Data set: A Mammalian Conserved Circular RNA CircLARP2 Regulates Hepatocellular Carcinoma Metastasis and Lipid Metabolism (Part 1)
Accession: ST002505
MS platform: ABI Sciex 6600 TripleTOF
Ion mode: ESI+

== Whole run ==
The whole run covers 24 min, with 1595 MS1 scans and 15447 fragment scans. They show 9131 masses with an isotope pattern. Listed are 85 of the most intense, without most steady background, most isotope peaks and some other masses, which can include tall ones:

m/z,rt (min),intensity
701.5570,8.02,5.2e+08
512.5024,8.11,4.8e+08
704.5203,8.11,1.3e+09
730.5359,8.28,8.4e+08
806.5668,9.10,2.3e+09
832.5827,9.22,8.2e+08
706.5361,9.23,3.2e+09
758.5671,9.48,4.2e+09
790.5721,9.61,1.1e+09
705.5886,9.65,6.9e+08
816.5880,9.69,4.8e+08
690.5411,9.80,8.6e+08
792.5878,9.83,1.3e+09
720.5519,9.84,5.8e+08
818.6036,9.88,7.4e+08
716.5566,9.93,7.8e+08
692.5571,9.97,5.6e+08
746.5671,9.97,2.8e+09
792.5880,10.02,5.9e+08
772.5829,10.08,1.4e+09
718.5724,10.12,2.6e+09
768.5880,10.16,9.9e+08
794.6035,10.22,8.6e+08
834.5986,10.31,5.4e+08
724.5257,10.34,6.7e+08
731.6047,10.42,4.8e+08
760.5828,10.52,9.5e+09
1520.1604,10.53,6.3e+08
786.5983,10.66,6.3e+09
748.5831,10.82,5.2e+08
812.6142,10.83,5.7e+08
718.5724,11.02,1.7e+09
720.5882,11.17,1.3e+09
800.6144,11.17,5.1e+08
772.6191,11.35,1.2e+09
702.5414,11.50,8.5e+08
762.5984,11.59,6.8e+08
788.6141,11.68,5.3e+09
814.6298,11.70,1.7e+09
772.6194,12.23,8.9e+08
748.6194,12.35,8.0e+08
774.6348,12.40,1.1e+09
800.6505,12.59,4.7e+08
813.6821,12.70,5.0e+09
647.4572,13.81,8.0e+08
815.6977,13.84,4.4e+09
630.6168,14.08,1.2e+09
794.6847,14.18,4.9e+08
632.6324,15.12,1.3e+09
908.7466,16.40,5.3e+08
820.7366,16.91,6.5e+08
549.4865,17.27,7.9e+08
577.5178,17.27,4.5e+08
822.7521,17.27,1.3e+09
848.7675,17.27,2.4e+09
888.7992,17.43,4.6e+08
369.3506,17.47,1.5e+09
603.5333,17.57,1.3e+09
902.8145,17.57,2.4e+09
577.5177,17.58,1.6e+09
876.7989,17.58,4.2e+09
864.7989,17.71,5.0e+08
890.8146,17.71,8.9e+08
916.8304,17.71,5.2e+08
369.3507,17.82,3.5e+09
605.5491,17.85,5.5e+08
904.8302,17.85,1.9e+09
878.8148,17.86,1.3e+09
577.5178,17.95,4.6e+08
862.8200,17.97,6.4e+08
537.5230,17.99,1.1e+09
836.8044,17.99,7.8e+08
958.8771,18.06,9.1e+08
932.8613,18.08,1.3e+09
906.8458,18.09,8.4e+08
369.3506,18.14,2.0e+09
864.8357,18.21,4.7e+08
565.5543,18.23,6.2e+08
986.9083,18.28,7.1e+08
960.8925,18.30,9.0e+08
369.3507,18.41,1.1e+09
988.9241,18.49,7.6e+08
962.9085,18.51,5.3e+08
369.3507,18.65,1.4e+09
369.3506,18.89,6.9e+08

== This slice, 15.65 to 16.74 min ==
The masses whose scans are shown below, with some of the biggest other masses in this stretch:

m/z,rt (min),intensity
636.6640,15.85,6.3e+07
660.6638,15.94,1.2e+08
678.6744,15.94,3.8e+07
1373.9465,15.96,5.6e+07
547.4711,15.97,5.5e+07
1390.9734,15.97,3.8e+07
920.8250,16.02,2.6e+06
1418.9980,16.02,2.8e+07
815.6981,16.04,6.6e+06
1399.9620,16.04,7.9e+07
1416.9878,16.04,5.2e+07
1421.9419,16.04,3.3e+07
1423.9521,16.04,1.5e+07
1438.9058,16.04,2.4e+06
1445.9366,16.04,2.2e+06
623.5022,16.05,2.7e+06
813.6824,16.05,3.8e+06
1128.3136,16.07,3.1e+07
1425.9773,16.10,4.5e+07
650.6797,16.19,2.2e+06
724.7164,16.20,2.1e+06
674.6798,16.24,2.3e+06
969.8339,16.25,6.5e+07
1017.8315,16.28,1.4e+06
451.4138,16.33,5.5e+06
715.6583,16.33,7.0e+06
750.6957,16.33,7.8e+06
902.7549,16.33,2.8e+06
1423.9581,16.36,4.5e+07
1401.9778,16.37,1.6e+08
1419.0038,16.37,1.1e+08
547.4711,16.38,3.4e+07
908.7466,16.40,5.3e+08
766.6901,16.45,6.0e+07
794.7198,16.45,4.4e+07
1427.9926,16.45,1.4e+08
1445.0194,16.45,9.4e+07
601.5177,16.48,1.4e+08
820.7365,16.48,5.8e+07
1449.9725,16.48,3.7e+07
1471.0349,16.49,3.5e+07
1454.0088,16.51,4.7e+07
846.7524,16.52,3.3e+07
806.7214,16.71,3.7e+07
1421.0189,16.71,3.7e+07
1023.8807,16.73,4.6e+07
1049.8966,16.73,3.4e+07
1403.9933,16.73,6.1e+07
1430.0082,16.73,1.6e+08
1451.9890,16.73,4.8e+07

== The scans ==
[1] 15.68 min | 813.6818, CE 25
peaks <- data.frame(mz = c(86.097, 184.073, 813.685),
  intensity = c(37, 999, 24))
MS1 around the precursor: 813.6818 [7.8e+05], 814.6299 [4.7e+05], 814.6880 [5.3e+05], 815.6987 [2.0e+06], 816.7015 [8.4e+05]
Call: Lipid: SM 42:2;O2 (C47H93N2O6P, [M+H]+).
Assigned peaks:
- 813.685 = precursor
- 184.073 = C5H15NO4P+

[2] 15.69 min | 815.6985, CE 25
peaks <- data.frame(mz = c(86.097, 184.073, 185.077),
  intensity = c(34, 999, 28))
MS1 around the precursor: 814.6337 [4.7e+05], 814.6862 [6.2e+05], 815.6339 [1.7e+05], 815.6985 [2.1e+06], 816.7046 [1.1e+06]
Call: C47H96N2O6P+; most likely C47H95N2O6P as [M+H]+. No structure assigned. Class: Sphingolipids.
Assigned peaks:
- 184.073 = C5H15NO4P+

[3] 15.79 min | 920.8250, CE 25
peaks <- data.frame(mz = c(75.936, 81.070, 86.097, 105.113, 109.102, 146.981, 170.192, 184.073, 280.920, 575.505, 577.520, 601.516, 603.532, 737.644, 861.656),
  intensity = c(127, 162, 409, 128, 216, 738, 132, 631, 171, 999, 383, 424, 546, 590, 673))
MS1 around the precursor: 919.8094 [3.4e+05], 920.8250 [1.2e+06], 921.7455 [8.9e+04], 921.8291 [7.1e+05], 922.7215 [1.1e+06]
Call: Fragments with one fitting formula: 105.113 C3H13N4+, 86.097 C5H12N+, 81.070 C6H9+. No confident formula. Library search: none.

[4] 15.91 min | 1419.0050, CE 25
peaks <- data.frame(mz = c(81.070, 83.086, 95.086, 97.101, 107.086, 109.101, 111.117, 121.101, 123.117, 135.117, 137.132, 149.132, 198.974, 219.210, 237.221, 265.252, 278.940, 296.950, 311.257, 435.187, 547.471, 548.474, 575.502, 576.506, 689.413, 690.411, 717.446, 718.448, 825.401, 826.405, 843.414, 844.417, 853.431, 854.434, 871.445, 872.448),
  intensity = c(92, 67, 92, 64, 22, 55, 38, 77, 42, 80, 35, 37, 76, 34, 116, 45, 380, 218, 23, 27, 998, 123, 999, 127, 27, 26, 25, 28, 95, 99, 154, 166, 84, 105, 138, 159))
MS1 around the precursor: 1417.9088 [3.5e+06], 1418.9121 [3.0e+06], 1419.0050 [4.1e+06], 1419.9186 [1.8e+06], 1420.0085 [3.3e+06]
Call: Fragments with one fitting formula: 135.117 C10H15+, 121.101 C9H13+, 109.101 C8H13+, 97.101 C7H13+, 95.086 C7H11+, 83.086 C6H11+, 81.070 C6H9+. No confident formula. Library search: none.

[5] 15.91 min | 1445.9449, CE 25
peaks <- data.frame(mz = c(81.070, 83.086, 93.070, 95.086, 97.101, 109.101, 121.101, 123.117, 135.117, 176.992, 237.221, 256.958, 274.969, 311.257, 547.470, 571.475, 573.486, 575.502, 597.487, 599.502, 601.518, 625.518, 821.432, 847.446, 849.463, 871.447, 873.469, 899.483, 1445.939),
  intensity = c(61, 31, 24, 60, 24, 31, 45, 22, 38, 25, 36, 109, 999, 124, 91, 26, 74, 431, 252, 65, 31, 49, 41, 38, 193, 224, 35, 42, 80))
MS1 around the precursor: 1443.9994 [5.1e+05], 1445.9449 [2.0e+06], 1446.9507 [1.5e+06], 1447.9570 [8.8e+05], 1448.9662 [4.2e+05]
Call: A weak lead: CL 70:7, C79H140O17P2, [M+Na]+. This ion alone may not settle the call.
Assigned peaks:
- 1445.939 = precursor
- 311.257 = C19H35O3+
- 274.969 = C3H10NaO9P2+
- 256.958 = C3H8NaO8P2+
- 121.101 = C9H13+
- 95.086 = C7H11+
- 81.070 = C6H9+

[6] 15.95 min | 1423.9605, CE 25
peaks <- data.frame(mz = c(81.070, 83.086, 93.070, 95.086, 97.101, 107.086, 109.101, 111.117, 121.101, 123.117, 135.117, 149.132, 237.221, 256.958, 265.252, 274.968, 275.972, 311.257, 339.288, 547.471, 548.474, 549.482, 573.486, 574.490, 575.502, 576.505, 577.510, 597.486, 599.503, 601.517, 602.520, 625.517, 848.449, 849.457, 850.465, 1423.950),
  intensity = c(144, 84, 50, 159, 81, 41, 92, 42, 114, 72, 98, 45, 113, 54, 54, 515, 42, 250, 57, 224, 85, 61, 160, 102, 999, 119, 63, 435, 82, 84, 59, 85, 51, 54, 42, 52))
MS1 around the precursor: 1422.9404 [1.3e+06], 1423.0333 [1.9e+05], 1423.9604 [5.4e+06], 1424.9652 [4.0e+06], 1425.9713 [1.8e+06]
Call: Elutes with scan 5, and together they fit one molecule, C79H140O17P2, as [M+Na]+ there and [M+H]+ here. That would make the ion C79H141O17P2+.

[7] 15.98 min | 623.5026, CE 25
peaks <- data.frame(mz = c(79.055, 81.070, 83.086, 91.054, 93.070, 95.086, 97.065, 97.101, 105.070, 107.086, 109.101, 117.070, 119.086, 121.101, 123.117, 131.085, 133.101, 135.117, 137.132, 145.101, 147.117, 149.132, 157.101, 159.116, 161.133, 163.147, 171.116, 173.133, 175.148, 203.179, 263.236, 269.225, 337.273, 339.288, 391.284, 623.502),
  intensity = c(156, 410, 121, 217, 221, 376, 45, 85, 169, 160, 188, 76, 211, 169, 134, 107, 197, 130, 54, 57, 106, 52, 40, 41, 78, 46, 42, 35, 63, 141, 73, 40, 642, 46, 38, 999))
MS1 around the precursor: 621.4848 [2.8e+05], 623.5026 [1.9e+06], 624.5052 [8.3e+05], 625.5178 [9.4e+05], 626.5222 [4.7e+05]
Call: C41H67O4+; most likely C41H68O5 as [M+H-H2O]+. No structure assigned. Class: Glycerolipids.
Assigned peaks:
- 623.502 = precursor
- 391.284 = C24H39O4+
- 339.288 = C21H39O3+
- 337.273 = C21H37O3+
- 263.236 = C18H31O+
- 203.179 = C15H23+
- 175.148 = C13H19+
- 173.133 = C13H17+
- 171.116 = C13H15+
- 163.147 = C12H19+
- 161.133 = C12H17+
- 159.116 = C12H15+
- 157.101 = C12H13+
- 149.132 = C11H17+
- 147.117 = C11H15+
- 145.101 = C11H13+
- 137.132 = C10H17+
- 135.117 = C10H15+
- 133.101 = C10H13+
- 131.085 = C10H11+
- 123.117 = C9H15+
- 121.101 = C9H13+
- 119.086 = C9H11+
- 117.070 = C9H9+
- 109.101 = C8H13+
- 107.086 = C8H11+
- 105.070 = C8H9+
- 97.101 = C7H13+
- 97.065 = C6H9O+
- 95.086 = C7H11+
- 93.070 = C7H9+
- 91.054 = C7H7+
- 83.086 = C6H11+
- 81.070 = C6H9+
- 79.055 = C6H7+

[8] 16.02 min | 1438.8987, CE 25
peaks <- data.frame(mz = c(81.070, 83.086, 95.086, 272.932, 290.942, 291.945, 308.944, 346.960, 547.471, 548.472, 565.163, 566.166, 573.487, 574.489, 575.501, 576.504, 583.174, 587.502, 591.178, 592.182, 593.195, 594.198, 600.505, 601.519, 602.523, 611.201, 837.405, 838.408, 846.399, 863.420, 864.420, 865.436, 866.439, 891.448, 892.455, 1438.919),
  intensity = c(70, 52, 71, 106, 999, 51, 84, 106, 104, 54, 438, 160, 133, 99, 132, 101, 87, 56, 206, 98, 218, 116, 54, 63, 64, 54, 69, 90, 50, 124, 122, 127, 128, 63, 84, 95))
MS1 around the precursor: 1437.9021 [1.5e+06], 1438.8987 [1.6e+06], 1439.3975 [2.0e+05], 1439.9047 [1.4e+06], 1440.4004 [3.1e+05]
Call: Fragments with one fitting formula: 95.086 C7H11+, 83.086 C6H11+, 81.070 C6H9+. No confident formula. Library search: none.

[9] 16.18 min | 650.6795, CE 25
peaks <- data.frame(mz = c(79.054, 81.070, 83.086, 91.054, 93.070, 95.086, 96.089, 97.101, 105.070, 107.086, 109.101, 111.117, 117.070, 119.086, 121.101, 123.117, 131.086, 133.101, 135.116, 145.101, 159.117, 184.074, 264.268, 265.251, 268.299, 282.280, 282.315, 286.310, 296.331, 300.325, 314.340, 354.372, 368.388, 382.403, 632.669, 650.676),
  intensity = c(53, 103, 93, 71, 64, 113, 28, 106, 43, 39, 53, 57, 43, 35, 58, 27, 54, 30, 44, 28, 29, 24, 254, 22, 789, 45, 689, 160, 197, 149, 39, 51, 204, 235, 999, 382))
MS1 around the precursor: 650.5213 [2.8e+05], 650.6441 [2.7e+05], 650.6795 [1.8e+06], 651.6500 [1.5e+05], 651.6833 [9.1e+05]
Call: C43H88NO2+; most likely C43H87NO2 as [M+H]+. No structure assigned.
Assigned peaks:
- 650.676 = precursor
- 632.669 = C43H86NO+ (loss of H2O)
- 382.403 = C25H52NO+
- 368.388 = C24H50NO+
- 354.372 = C23H48NO+
- 300.325 = C19H42NO+
- 296.331 = C20H42N+
- 286.310 = C18H40NO+
- 282.315 = C19H40N+
- 282.280 = C18H36NO+
- 268.299 = C18H38N+
- 264.268 = C18H34N+
- 135.116 = C10H15+
- 121.101 = C9H13+
- 111.117 = C8H15+
- 109.101 = C8H13+
- 105.070 = C8H9+
- 97.101 = C7H13+
- 95.086 = C7H11+
- 93.070 = C7H9+
- 91.054 = C7H7+
- 83.086 = C6H11+
- 81.070 = C6H9+
- 79.054 = C6H7+
Candidates for C43H87NO2 [M+H]+, with the chance of each:
- CCCCCCCCCCCCCCCCCCCCCCCCC(=O)NC(C)C(O)CCCCCCCCCCCCCCC (in silico) 11%
- CCCCCCCCCCCCCCCCCCCCCCCCC(=O)NCCC(O)CCCCCCCCCCCCCCC (in silico) 3%
- none of these 86%

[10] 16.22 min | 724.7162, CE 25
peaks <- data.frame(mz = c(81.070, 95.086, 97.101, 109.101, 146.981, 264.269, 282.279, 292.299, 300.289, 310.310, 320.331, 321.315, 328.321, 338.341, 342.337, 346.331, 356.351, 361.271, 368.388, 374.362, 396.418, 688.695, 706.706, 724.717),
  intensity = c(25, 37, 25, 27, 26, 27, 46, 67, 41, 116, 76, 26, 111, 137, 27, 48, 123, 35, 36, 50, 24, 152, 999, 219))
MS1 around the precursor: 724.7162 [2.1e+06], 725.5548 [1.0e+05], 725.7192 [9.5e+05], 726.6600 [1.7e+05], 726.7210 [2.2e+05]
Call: C46H94NO4+; most likely C46H93NO4 as [M+H]+. No structure assigned. Class: Sphingolipids.
Assigned peaks:
- 724.717 = precursor
- 706.706 = C46H92NO3+ (loss of H2O)
- 688.695 = C46H90NO2+ (loss of 2 H2O)
- 374.362 = C22H48NO3+
- 356.351 = C22H46NO2+
- 346.331 = C20H44NO3+
- 338.341 = C22H44NO+
- 328.321 = C20H42NO2+
- 320.331 = C22H42N+
- 310.310 = C20H40NO+
- 300.289 = C18H38NO2+
- 292.299 = C20H38N+
- 282.279 = C18H36NO+

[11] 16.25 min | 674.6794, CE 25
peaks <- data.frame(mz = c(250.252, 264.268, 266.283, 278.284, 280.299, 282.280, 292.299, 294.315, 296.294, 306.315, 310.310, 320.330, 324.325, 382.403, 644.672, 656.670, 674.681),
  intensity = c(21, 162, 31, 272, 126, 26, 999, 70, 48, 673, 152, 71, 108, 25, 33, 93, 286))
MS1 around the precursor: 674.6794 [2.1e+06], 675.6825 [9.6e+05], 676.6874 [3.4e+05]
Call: Ion formula C45H88NO2+; adduct and structure open. Class: Sphingolipids.
Assigned peaks:
- 674.681 = precursor
- 656.670 = C45H86NO+ (loss of H2O)
- 324.325 = C21H42NO+
- 320.330 = C22H42N+
- 310.310 = C20H40NO+
- 306.315 = C21H40N+
- 296.294 = C19H38NO+
- 294.315 = C20H40N+
- 292.299 = C20H38N+
- 278.284 = C19H36N+
- 264.268 = C18H34N+

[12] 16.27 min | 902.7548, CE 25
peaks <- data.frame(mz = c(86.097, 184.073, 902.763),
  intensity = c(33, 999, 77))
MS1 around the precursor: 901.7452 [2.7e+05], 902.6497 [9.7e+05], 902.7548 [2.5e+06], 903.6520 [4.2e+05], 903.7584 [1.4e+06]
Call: Lipid PC 44:0 (C52H104NO8P, [M+H]+); chains and positions are not fixed.
Assigned peaks:
- 902.763 = precursor
- 184.073 = C5H15NO4P+

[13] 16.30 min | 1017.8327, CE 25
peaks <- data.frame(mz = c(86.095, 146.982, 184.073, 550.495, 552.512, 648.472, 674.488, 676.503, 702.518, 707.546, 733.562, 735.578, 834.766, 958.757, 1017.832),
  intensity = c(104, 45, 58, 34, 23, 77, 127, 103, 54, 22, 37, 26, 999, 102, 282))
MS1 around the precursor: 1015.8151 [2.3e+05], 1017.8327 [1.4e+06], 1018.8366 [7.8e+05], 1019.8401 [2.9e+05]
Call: Best ion formula, uncertain: C59H115N2NaO7P+. This ion alone may not settle the call.

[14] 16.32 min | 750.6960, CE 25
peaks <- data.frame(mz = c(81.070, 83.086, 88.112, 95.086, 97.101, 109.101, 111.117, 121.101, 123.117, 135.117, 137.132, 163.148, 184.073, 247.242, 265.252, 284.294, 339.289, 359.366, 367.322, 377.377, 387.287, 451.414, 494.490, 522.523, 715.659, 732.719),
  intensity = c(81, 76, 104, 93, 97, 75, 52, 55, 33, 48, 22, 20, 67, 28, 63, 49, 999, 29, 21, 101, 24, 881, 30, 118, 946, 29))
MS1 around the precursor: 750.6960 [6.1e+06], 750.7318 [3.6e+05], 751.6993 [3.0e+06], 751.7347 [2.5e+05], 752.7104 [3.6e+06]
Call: Ion formula C47H92NO5+; adduct and structure open. Class: Glycerolipids.
Assigned peaks:
- 715.659 = C47H87O4+ (loss of H2O + NH3)
- 522.523 = C34H68NO2+
- 451.414 = C29H55O3+
- 377.377 = C26H49O+
- 339.289 = C21H39O3+
- 284.294 = C18H38NO+
- 265.252 = C18H33O+
- 135.117 = C10H15+
- 121.101 = C9H13+
- 111.117 = C8H15+
- 109.101 = C8H13+
- 97.101 = C7H13+
- 95.086 = C7H11+
- 83.086 = C6H11+
- 81.070 = C6H9+

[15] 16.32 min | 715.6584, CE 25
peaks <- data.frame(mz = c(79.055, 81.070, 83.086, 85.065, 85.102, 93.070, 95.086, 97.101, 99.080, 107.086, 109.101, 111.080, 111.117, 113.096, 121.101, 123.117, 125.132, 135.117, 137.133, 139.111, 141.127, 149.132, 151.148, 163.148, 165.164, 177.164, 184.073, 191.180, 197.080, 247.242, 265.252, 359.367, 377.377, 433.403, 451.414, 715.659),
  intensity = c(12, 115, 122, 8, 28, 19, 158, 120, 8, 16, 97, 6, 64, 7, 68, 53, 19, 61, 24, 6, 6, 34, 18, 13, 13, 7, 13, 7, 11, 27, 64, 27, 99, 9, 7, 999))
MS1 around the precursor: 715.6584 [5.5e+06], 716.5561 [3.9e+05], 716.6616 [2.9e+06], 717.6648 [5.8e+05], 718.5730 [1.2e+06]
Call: Elutes with scan 14, which has this ion among its fragments, so it may be a piece formed before the scan. From this scan alone: Ion formula C47H87O4+; adduct and structure open. Class: Glycerolipids.
Assigned peaks:
- 715.659 = precursor
- 451.414 = C29H55O3+
- 433.403 = C29H53O2+
- 377.377 = C26H49O+
- 359.367 = C26H47+
- 265.252 = C18H33O+
- 247.242 = C18H31+
- 197.080 = C10H13O4+
- 191.180 = C14H23+
- 177.164 = C13H21+
- 165.164 = C12H21+
- 163.148 = C12H19+
- 151.148 = C11H19+
- 149.132 = C11H17+
- 137.133 = C10H17+
- 135.117 = C10H15+
- 125.132 = C9H17+
- 123.117 = C9H15+
- 121.101 = C9H13+
- 113.096 = C7H13O+
- 111.117 = C8H15+
- 109.101 = C8H13+
- 107.086 = C8H11+
- 99.080 = C6H11O+
- 97.101 = C7H13+
- 95.086 = C7H11+
- 93.070 = C7H9+
- 85.102 = C6H13+
- 85.065 = C5H9O+
- 83.086 = C6H11+
- 81.070 = C6H9+
- 79.055 = C6H7+

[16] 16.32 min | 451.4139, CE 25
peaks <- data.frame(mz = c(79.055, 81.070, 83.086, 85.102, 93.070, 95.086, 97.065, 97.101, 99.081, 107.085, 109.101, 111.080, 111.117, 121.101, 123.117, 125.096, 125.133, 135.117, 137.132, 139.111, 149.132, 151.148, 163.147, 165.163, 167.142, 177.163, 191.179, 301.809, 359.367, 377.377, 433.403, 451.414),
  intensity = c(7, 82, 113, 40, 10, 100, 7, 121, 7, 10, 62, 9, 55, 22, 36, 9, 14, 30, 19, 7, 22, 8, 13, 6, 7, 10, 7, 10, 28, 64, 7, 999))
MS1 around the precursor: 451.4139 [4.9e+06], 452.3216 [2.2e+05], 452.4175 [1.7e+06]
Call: Appears at about the same time as scan 14, whose fragments include this mass, so it may be a piece broken off in the ion source. From this scan alone: Ion formula C29H55O3+; adduct and structure open. Class: Glycerolipids.
Assigned peaks:
- 451.414 = precursor
- 433.403 = C29H53O2+ (loss of H2O)
- 377.377 = C26H49O+ (loss of C3H6O2)
- 359.367 = C26H47+ (loss of C3H8O3)
- 191.179 = C14H23+
- 177.163 = C13H21+
- 167.142 = C11H19O+
- 165.163 = C12H21+
- 163.147 = C12H19+
- 151.148 = C11H19+
- 149.132 = C11H17+
- 139.111 = C9H15O+
- 137.132 = C10H17+
- 135.117 = C10H15+
- 125.133 = C9H17+
- 125.096 = C8H13O+
- 123.117 = C9H15+
- 121.101 = C9H13+
- 111.117 = C8H15+
- 111.080 = C7H11O+
- 109.101 = C8H13+
- 107.085 = C8H11+
- 99.081 = C6H11O+
- 97.101 = C7H13+
- 97.065 = C6H9O+
- 95.086 = C7H11+
- 93.070 = C7H9+
- 85.102 = C6H13+
- 83.086 = C6H11+
- 81.070 = C6H9+
- 79.055 = C6H7+

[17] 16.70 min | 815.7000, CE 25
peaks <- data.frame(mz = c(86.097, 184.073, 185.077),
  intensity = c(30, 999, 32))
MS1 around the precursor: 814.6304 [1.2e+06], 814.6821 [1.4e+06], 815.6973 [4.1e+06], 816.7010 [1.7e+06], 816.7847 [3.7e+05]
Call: Lipid SM 42:1;O2 (C47H95N2O6P, [M+H]+); chains and positions are not fixed.
Assigned peaks:
- 184.073 = C5H15NO4P+

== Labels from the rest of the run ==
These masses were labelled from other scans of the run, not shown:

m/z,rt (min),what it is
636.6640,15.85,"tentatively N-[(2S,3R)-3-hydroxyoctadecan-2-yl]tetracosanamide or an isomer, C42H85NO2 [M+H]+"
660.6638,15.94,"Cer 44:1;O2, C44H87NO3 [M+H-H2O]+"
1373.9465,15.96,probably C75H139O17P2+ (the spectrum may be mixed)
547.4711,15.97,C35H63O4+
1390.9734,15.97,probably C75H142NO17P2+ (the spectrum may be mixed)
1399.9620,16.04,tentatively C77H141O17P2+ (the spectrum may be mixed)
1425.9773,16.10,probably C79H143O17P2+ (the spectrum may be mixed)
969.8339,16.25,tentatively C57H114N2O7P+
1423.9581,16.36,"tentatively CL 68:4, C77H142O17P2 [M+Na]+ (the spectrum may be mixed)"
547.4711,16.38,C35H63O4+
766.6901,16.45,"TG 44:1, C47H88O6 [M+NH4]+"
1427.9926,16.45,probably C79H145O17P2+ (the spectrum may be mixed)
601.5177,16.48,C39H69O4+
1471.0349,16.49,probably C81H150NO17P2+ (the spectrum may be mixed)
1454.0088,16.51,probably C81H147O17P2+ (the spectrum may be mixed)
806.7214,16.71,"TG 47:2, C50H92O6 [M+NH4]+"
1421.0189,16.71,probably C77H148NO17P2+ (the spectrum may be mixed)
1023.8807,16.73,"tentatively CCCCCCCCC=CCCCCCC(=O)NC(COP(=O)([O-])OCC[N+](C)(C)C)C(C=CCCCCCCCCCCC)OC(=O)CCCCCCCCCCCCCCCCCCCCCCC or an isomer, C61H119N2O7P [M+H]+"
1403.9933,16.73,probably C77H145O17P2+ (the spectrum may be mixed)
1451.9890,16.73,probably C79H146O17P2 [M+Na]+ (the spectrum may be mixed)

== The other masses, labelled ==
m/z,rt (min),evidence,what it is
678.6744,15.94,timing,probably [M+H]+ of the molecule that gives 660.6638 (Cer 44:1;O2)
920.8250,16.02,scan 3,unknown
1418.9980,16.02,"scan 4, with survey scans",probably an isotope peak of 1416.9878
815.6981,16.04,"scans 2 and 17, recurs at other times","SM 42:1;O2, C47H95N2O6P [M+H]+ (perhaps background, or a peak's tail)"
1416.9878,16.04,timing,probably [M+NH4]+ of the molecule that gives 1399.9620 (tentatively C77H140O17P2)
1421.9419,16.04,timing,probably [M+Na]+ of the molecule that gives 1399.9620 (tentatively C77H140O17P2)
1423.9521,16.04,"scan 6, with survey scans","probably an isotope peak of 1421.9419, and not the ion that its scan alone suggests"
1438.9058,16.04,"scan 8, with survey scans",probably an isotope peak of 1437.9027
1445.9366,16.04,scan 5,"tentatively CL 70:7, C79H140O17P2 [M+Na]+"
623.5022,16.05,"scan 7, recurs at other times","probably C41H68O5 [M+H-H2O]+ (perhaps background, or a peak's tail)"
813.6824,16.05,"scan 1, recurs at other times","SM 42:2;O2, C47H93N2O6P [M+H]+ (perhaps background, or a peak's tail)"
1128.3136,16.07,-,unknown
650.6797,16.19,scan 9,probably C43H87NO2 [M+H]+
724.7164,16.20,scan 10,probably C46H93NO4 [M+H]+
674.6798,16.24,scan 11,C45H88NO2+
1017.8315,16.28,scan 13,tentatively C59H115N2NaO7P+
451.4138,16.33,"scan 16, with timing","C29H55O3+, probably an in-source fragment of the molecule that gives 750.6957 (C47H92NO5+)"
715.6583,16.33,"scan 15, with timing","C47H87O4+, probably an in-source fragment of the molecule that gives 750.6957 (C47H92NO5+)"
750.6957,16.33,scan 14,C47H92NO5+
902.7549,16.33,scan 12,"PC 44:0, C52H104NO8P [M+H]+"
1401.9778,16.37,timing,probably [M+H]+ of the molecule that gives 1423.9581 (tentatively CL 68:4)
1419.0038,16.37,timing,probably [M+NH4]+ of the molecule that gives 1423.9581 (tentatively CL 68:4)
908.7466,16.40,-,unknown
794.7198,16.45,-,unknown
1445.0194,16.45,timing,probably [M+NH4]+ of the molecule that gives 1427.9926 (C79H144O17P2)
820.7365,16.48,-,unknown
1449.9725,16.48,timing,probably [M+Na]+ of the molecule that gives 1427.9926 (C79H144O17P2)
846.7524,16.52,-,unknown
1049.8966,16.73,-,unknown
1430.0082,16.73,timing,probably [M+H]+ of the molecule that gives 1451.9890 (C79H146O17P2)

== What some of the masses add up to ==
- At 15.94 min, 2 masses probably come from one molecule, Cer 44:1;O2 (C44H87NO3): 660.6638 [M+H-H2O]+ and 678.6744 [M+H]+.
- At 16.04 min, 3 masses probably come from one molecule, C77H140O17P2: 1399.9620 [M+H]+, 1421.9419 [M+Na]+ and 1416.9878 [M+NH4]+.
- At 16.36 min, 3 masses probably come from one molecule, tentatively CL 68:4 (C77H142O17P2): 1423.9581 [M+Na]+, 1401.9778 [M+H]+ and 1419.0038 [M+NH4]+.
- At 16.45 min, 3 masses probably come from one molecule, C79H144O17P2: 1427.9926 [M+H]+, 1449.9725 [M+Na]+ and 1445.0194 [M+NH4]+.
- At 16.73 min, 2 masses probably come from one molecule, C79H146O17P2: 1451.9890 [M+Na]+ and 1430.0082 [M+H]+.